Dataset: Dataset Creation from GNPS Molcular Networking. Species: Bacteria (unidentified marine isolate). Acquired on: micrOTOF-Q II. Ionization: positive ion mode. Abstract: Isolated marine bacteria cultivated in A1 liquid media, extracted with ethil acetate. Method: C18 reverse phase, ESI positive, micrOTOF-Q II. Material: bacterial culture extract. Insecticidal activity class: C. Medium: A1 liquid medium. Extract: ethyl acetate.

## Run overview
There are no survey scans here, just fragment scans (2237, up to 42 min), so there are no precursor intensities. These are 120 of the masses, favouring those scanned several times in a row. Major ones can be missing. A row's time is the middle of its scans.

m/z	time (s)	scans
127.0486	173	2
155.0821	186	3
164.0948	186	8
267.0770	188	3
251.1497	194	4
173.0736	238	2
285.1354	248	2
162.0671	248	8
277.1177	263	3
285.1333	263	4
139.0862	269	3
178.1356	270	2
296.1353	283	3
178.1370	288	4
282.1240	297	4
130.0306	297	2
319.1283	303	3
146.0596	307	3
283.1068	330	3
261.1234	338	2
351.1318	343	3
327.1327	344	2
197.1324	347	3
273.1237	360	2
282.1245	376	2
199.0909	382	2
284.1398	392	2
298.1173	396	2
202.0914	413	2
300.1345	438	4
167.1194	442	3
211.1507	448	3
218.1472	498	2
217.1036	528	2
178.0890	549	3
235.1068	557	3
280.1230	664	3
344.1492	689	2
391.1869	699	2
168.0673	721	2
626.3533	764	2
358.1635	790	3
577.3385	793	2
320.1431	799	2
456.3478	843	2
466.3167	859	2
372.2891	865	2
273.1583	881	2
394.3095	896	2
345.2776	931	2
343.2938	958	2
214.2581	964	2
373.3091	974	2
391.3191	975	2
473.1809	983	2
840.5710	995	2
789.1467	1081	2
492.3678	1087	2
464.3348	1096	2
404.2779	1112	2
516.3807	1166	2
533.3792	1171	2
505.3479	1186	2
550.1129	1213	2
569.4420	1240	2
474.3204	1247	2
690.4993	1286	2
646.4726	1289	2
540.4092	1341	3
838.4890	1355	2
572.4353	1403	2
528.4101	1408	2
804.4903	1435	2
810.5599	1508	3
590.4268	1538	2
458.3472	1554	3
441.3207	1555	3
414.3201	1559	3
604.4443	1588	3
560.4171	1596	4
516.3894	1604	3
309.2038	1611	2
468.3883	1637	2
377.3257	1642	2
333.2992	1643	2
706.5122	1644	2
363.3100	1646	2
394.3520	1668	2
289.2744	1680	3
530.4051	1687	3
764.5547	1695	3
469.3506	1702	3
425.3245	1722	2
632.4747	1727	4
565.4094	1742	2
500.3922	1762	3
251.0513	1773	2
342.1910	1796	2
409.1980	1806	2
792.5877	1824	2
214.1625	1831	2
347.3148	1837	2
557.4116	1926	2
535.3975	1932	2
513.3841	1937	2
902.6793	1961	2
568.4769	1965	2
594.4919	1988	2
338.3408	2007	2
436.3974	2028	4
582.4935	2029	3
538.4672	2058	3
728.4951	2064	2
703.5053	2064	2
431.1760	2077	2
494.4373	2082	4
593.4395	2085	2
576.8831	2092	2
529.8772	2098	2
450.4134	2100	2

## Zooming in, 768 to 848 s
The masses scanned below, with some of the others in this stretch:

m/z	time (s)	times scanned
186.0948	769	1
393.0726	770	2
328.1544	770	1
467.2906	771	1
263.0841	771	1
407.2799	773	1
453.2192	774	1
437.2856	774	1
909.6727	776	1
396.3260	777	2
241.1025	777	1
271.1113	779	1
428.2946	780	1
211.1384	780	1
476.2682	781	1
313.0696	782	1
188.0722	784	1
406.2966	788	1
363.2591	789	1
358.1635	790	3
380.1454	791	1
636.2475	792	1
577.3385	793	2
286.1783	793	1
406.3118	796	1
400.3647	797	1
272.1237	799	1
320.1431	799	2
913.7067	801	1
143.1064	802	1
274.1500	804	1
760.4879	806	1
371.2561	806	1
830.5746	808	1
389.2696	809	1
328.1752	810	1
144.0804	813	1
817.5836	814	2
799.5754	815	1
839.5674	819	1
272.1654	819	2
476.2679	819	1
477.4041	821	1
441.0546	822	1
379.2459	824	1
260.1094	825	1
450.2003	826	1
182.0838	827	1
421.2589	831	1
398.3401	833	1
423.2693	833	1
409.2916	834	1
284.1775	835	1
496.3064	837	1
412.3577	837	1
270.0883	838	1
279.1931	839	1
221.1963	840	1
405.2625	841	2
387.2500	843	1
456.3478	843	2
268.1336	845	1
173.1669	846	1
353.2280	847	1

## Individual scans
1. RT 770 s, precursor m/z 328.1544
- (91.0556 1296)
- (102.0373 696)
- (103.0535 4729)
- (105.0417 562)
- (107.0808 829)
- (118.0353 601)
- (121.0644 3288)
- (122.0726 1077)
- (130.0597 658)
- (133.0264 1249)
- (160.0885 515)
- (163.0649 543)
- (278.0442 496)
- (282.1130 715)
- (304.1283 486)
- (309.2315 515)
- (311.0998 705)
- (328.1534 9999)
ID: Likely formula C19H21NO4 ([M+H]+, ion C19H22NO4+).
Peaks:
- m/z 328.1534 C19H22NO4+ (precursor)
- m/z 282.1130 C17H16NO3+
- m/z 133.0264 C8H5O2+
- m/z 121.0644 C8H9O+
- m/z 103.0535 C8H7+
- m/z 91.0556 C7H7+

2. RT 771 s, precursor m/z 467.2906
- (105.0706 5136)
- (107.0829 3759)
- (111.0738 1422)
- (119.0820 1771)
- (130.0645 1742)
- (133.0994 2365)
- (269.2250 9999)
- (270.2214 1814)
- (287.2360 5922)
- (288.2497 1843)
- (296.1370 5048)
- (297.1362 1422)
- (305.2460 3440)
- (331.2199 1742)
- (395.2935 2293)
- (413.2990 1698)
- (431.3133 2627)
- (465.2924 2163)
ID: Neutral losses: HCl to 431.3133.

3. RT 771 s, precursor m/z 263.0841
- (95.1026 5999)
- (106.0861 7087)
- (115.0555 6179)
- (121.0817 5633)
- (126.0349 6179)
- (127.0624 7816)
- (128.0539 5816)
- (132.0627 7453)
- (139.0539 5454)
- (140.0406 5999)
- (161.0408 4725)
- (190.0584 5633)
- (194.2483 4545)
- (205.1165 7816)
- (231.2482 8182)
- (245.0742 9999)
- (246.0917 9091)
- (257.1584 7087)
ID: Neutral losses: H2O to 245.0742. Fragments with one fitting formula: 106.0861 C4H12NO2+.

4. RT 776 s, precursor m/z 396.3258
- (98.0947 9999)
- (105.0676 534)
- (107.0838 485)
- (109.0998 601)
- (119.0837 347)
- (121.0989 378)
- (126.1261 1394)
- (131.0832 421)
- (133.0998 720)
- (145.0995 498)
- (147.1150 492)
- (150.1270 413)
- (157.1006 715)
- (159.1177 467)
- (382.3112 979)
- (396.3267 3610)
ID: Likely formula C27H41NO ([M+H]+, ion C27H42NO+). Class: Steroids and steroid derivatives.
Peaks:
- m/z 396.3267 C27H42NO+ (precursor)
- m/z 382.3112 C26H40NO+
- m/z 159.1177 C12H15+
- m/z 157.1006 C12H13+
- m/z 150.1270 C10H16N+
- m/z 147.1150 C11H15+
- m/z 145.0995 C11H13+
- m/z 133.0998 C10H13+
- m/z 131.0832 C10H11+
- m/z 126.1261 C8H16N+
- m/z 109.0998 C8H13+
- m/z 107.0838 C8H11+
- m/z 105.0676 C8H9+
- m/z 98.0947 C6H12N+

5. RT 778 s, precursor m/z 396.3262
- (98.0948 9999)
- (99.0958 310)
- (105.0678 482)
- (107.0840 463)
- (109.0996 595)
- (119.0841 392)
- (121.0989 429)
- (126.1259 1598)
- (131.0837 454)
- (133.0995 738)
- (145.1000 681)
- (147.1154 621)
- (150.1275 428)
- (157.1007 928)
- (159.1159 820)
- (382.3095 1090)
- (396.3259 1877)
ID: Likely formula C27H41NO ([M+H]+, ion C27H42NO+). Class: Steroids and steroid derivatives.
Peaks:
- m/z 396.3259 C27H42NO+ (precursor)
- m/z 382.3095 C26H40NO+
- m/z 159.1159 C12H15+
- m/z 157.1007 C12H13+
- m/z 150.1275 C10H16N+
- m/z 147.1154 C11H15+
- m/z 145.1000 C11H13+
- m/z 133.0995 C10H13+
- m/z 131.0837 C10H11+
- m/z 126.1259 C8H16N+
- m/z 121.0989 C9H13+
- m/z 109.0996 C8H13+
- m/z 107.0840 C8H11+
- m/z 105.0678 C8H9+
- m/z 98.0948 C6H12N+

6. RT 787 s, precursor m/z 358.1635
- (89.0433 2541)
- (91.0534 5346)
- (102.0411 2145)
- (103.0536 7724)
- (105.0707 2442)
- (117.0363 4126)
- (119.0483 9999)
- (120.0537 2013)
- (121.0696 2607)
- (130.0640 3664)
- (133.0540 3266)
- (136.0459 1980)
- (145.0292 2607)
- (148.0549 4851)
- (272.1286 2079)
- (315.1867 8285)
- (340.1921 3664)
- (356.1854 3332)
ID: The ion is C20H24NO5+. This scan alone may not settle the call.

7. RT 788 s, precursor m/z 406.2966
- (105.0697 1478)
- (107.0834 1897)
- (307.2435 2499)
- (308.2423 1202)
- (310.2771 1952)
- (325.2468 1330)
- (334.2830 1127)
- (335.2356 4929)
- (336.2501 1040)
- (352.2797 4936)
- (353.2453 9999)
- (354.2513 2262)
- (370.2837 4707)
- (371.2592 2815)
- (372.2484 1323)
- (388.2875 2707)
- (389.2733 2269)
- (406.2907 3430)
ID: The ion is C24H40NO4+. Class: Steroids and steroid derivatives.
Peaks:
- m/z 406.2907 C24H40NO4+ (precursor)
- m/z 372.2484 C23H34NO3+
- m/z 371.2592 C24H35O3+
- m/z 353.2453 C24H33O2+
- m/z 352.2797 C21H38NO3+
- m/z 336.2501 C20H34NO3+
- m/z 335.2356 C24H31O+
- m/z 307.2435 C23H31+
- m/z 107.0834 C8H11+
- m/z 105.0697 C8H9+

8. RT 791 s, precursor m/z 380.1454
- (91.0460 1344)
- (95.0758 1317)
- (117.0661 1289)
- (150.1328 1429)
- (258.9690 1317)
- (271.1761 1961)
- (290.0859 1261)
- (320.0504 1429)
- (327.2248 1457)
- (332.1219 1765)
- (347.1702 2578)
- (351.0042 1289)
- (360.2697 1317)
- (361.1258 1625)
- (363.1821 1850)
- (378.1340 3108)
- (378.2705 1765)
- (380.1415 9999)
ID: The ion is C20H23NNaO5+. Another ion of the same compound would help confirm this.

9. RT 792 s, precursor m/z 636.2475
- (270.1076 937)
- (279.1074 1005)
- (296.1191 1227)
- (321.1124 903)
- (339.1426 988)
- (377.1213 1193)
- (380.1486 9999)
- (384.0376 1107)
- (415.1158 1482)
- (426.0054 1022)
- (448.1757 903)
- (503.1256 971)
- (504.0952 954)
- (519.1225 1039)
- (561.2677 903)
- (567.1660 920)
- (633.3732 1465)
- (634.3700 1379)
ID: Formula candidates: C34H38NO11+ 0.15.

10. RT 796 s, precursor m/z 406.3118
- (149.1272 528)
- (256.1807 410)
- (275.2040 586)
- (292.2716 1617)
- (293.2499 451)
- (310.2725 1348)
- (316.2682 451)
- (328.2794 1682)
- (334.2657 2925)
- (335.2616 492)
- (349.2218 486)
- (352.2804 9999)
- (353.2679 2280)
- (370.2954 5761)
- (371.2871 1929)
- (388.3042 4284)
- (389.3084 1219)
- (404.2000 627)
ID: Neutral losses: 3 H2O to 352.2804. Formula candidates: C21H44NO6+ 0.67. The first would be C21H43NO6 as [M+H]+. Under C21H44NO6+: fragment formulas: 388.3042 C21H42NO5+, 370.2954 C21H40NO4+, 353.2679 C21H37O4+, 352.2804 C21H38NO3+, 328.2794 C19H38NO3+, 310.2725 C19H36NO2+.

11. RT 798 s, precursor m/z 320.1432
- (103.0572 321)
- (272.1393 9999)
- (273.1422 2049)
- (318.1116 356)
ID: Neutral losses: CH4S to 272.1393. Formula candidates: C16H22N3O2S+ 0.66. The first would be C16H21N3O2S as [M+H]+.

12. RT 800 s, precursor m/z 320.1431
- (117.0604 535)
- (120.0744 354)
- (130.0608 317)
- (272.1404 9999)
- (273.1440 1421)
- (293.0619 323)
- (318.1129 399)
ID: Neutral losses: CH4S to 272.1404. Formula candidates: C16H22N3O2S+ 0.31.

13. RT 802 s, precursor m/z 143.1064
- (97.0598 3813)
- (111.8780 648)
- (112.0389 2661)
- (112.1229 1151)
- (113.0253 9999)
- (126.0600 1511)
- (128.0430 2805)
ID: Best ion formula, uncertain: C8H15O2+. Some main peaks are unassigned, so the spectrum may be mixed.

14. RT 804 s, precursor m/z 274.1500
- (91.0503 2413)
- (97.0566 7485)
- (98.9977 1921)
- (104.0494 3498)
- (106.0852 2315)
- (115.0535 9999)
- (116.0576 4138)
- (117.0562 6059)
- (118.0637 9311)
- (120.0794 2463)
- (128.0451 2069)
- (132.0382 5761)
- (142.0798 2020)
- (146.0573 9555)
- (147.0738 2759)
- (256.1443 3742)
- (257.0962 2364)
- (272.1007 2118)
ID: Fragments with one fitting formula: 147.0738 C5H11N2O3+, 106.0852 C4H12NO2+.

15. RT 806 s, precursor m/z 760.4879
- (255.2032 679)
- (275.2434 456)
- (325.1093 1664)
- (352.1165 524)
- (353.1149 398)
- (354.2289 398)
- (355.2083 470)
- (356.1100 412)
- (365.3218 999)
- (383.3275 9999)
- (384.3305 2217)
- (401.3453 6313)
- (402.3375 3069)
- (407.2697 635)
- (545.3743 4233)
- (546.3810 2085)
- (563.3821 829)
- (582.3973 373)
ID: The ion is C39H70NO13+. Class: Steroids and steroid derivatives.
Peaks:
- m/z 563.3821 C29H55O10+
- m/z 407.2697 C31H35+
- m/z 402.3375 C26H44NO2+
- m/z 383.3275 C27H43O+
- m/z 365.3218 C27H41+
- m/z 356.1100 C19H18NO6+
- m/z 355.2083 C19H31O6+
- m/z 352.1165 C20H18NO5+

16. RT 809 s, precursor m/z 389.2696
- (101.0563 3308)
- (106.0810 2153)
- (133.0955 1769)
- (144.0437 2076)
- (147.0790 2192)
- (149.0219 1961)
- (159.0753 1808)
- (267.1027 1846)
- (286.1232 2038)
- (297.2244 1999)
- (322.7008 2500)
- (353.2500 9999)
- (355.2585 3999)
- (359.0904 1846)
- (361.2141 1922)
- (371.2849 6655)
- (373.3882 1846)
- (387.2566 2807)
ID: Best ion formula, uncertain: C24H37O4+. Some main peaks are unassigned, so the spectrum may be mixed.

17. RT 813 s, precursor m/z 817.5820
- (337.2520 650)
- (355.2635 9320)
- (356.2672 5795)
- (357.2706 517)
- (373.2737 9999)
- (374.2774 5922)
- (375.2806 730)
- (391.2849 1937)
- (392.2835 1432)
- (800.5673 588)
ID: The ion is C48H81O10+. Class: Steroids and steroid derivatives.
Peaks:
- m/z 391.2849 C24H39O4+
- m/z 373.2737 C24H37O3+
- m/z 355.2635 C24H35O2+
- m/z 337.2520 C24H33O+

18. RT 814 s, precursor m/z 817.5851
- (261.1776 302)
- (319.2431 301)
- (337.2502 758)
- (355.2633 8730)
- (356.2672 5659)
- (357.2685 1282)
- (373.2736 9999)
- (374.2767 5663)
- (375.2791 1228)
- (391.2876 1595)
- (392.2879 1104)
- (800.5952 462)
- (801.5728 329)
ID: The ion is C48H81O10+. Class: Steroids and steroid derivatives.
Peaks:
- m/z 373.2736 C24H37O3+
- m/z 355.2633 C24H35O2+
- m/z 337.2502 C24H33O+

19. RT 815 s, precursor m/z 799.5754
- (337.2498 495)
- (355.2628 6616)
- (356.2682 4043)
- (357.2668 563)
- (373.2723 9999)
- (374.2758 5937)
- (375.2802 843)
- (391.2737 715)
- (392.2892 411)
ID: The ion is C48H79O9+. Another ion of the same compound would help confirm this.
Peaks:
- m/z 373.2723 C24H37O3+
- m/z 355.2628 C24H35O2+
- m/z 337.2498 C24H33O+

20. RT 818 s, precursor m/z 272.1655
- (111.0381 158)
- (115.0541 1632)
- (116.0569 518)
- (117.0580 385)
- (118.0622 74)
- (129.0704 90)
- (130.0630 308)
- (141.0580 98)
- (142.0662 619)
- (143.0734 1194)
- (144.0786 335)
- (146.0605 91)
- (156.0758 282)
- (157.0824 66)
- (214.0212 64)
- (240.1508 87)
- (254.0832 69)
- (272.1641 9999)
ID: Best ion formula, uncertain: C17H22NO2+.
Peaks:
- m/z 272.1641 C17H22NO2+ (precursor)
- m/z 146.0605 C9H8NO+
- m/z 142.0662 C10H8N+
- m/z 130.0630 C9H8N+
- m/z 129.0704 C10H9+
- m/z 115.0541 C9H7+

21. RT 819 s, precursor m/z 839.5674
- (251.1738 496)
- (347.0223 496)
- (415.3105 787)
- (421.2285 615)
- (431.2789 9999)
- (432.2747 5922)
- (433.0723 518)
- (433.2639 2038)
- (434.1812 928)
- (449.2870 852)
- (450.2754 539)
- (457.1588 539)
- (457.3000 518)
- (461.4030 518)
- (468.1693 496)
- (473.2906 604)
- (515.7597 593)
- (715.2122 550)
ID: Best ion formula, uncertain: C48H80NaO10+.
Peaks:
- m/z 457.3000 C21H45O10+
- m/z 421.2285 C25H34NaO4+

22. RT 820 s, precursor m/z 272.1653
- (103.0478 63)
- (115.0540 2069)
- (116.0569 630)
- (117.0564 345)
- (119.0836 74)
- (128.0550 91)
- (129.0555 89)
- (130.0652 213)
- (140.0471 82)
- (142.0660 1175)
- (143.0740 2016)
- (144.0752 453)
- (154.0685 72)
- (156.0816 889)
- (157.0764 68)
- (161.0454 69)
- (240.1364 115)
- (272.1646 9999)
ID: Best ion formula, uncertain: C17H22NO2+.
Peaks:
- m/z 272.1646 C17H22NO2+ (precursor)
- m/z 240.1364 C16H18NO+
- m/z 156.0816 C11H10N+
- m/z 142.0660 C10H8N+
- m/z 130.0652 C9H8N+
- m/z 115.0540 C9H7+

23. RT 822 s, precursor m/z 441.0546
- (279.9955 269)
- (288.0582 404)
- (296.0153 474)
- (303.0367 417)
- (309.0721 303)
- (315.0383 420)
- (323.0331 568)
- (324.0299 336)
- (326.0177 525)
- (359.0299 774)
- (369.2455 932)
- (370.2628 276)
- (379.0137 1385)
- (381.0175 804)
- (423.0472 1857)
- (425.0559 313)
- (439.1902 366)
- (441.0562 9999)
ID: [M+H]+ of C18H12ClF3N4O4: Delafloxacin, Nc1nc(-n2cc(C(=O)O)c(=O)c3cc(F)c(N4CC(O)C4)c(Cl)c32)c(F)cc1F. Class: Quinolines and derivatives.
Peaks:
- m/z 441.0562 C18H13ClF3N4O4+ (precursor)
- m/z 423.0472 C18H11ClF3N4O3+
- m/z 381.0175 C15H8ClF2N4O4+
Structure candidates for C18H12ClF3N4O4 [M+H]+, most likely first:
- Delafloxacin, Nc1nc(-n2cc(C(=O)O)c(=O)c3cc(F)c(N4CC(O)C4)c(Cl)c32)c(F)cc1F: 100%
- not listed: 0%

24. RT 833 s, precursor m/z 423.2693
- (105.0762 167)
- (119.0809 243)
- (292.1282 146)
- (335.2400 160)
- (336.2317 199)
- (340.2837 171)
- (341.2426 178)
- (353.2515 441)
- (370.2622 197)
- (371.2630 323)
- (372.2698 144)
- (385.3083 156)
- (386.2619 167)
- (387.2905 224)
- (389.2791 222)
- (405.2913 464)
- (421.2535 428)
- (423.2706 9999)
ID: Neutral losses: H2S to 389.2791, HCl to 387.2905.

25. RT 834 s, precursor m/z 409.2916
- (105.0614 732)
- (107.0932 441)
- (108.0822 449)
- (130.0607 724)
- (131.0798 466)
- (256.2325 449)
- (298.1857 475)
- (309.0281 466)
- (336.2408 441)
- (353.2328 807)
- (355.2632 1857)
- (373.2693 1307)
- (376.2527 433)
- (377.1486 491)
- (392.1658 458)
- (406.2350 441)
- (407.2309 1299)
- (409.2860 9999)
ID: Neutral losses: 2 H2O to 373.2693. Fragments with one fitting formula: 108.0822 C7H10N+.

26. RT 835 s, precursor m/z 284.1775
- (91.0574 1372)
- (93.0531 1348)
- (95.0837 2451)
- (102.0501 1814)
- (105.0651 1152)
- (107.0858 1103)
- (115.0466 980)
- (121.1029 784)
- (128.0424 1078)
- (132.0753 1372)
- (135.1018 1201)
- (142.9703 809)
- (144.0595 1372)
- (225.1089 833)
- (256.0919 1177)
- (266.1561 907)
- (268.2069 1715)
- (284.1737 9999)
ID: Fragments with one fitting formula: 107.0858 C8H11+, 93.0531 C3H9O3+.

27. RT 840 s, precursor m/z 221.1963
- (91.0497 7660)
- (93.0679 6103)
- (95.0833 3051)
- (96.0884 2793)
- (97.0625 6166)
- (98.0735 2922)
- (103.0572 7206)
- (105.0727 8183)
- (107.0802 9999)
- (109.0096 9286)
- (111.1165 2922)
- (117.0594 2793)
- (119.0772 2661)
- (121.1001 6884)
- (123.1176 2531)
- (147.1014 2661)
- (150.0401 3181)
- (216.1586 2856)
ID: Fragments with one fitting formula: 111.1165 C8H15+.

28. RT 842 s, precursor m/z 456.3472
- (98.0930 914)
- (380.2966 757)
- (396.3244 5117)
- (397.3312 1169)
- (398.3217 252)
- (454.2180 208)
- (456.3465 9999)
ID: Likely formula C29H45NO3 ([M+H]+, ion C29H46NO3+).
Peaks:
- m/z 456.3465 C29H46NO3+ (precursor)
- m/z 396.3244 C27H42NO+
- m/z 380.2966 C26H38NO+
Structure candidates for C29H45NO3 [M+H]+, most likely first:
- CC(=O)OC1CCC2(C)C(C1)C(=O)CC1C3CCC4C(C)C5CCC(C)CN5CC4C3CC12: 19%
- not listed: 81%

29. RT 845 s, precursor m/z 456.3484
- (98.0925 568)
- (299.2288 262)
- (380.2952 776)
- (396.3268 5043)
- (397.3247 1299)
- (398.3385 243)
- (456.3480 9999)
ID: Likely formula C29H45NO3 ([M+H]+, ion C29H46NO3+).
Peaks:
- m/z 456.3480 C29H46NO3+ (precursor)
- m/z 398.3385 C27H44NO+
- m/z 396.3268 C27H42NO+
- m/z 380.2952 C26H38NO+
Structure candidates for C29H45NO3 [M+H]+, most likely first:
- CC(=O)OC1CCC2(C)C(C1)C(=O)CC1C3CCC4C(C)C5CCC(C)CN5CC4C3CC12: 19%
- not listed: 81%

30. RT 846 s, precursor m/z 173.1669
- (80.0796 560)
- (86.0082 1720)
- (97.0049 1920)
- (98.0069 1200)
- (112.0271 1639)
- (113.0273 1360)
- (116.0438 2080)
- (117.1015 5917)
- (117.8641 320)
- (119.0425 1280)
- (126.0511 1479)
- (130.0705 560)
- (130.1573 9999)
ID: Unassigned.

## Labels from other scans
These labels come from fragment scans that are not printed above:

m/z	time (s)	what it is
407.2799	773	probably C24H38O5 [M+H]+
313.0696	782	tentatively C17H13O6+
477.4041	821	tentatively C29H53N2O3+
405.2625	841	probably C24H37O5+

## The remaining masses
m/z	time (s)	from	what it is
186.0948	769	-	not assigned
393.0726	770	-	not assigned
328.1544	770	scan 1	probably C19H21NO4 [M+H]+
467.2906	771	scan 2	not assigned
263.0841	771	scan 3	not assigned
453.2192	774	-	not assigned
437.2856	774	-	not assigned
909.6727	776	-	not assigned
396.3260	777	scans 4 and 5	probably C27H41NO [M+H]+
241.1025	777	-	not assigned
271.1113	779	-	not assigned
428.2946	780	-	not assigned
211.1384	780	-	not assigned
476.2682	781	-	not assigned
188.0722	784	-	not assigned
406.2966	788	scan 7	C24H40NO4+
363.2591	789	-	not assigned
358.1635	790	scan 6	probably C20H24NO5+
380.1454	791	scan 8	probably C20H23NNaO5+
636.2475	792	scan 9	not assigned
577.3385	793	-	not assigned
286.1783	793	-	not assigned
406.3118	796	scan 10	not assigned
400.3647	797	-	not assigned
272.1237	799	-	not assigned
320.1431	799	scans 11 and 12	not assigned
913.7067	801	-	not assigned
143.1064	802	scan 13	tentatively C8H15O2+ (the spectrum may be mixed)
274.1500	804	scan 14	not assigned
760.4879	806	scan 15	C39H70NO13+
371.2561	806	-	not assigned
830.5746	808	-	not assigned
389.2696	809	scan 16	tentatively C24H37O4+ (the spectrum may be mixed)
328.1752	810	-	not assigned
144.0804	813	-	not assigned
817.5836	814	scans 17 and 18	C48H81O10+
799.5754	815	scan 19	probably C48H79O9+
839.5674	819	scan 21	tentatively C48H80NaO10+
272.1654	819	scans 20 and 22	tentatively C17H22NO2+
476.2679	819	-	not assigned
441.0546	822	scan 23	Delafloxacin, C18H12ClF3N4O4 [M+H]+
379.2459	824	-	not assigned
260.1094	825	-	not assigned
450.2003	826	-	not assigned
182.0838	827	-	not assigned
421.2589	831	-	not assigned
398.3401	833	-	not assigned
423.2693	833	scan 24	not assigned
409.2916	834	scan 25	not assigned
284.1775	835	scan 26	not assigned
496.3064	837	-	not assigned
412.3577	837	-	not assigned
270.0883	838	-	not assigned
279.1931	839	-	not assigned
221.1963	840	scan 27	not assigned
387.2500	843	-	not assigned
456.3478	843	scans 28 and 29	probably C29H45NO3 [M+H]+
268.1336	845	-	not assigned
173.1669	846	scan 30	not assigned
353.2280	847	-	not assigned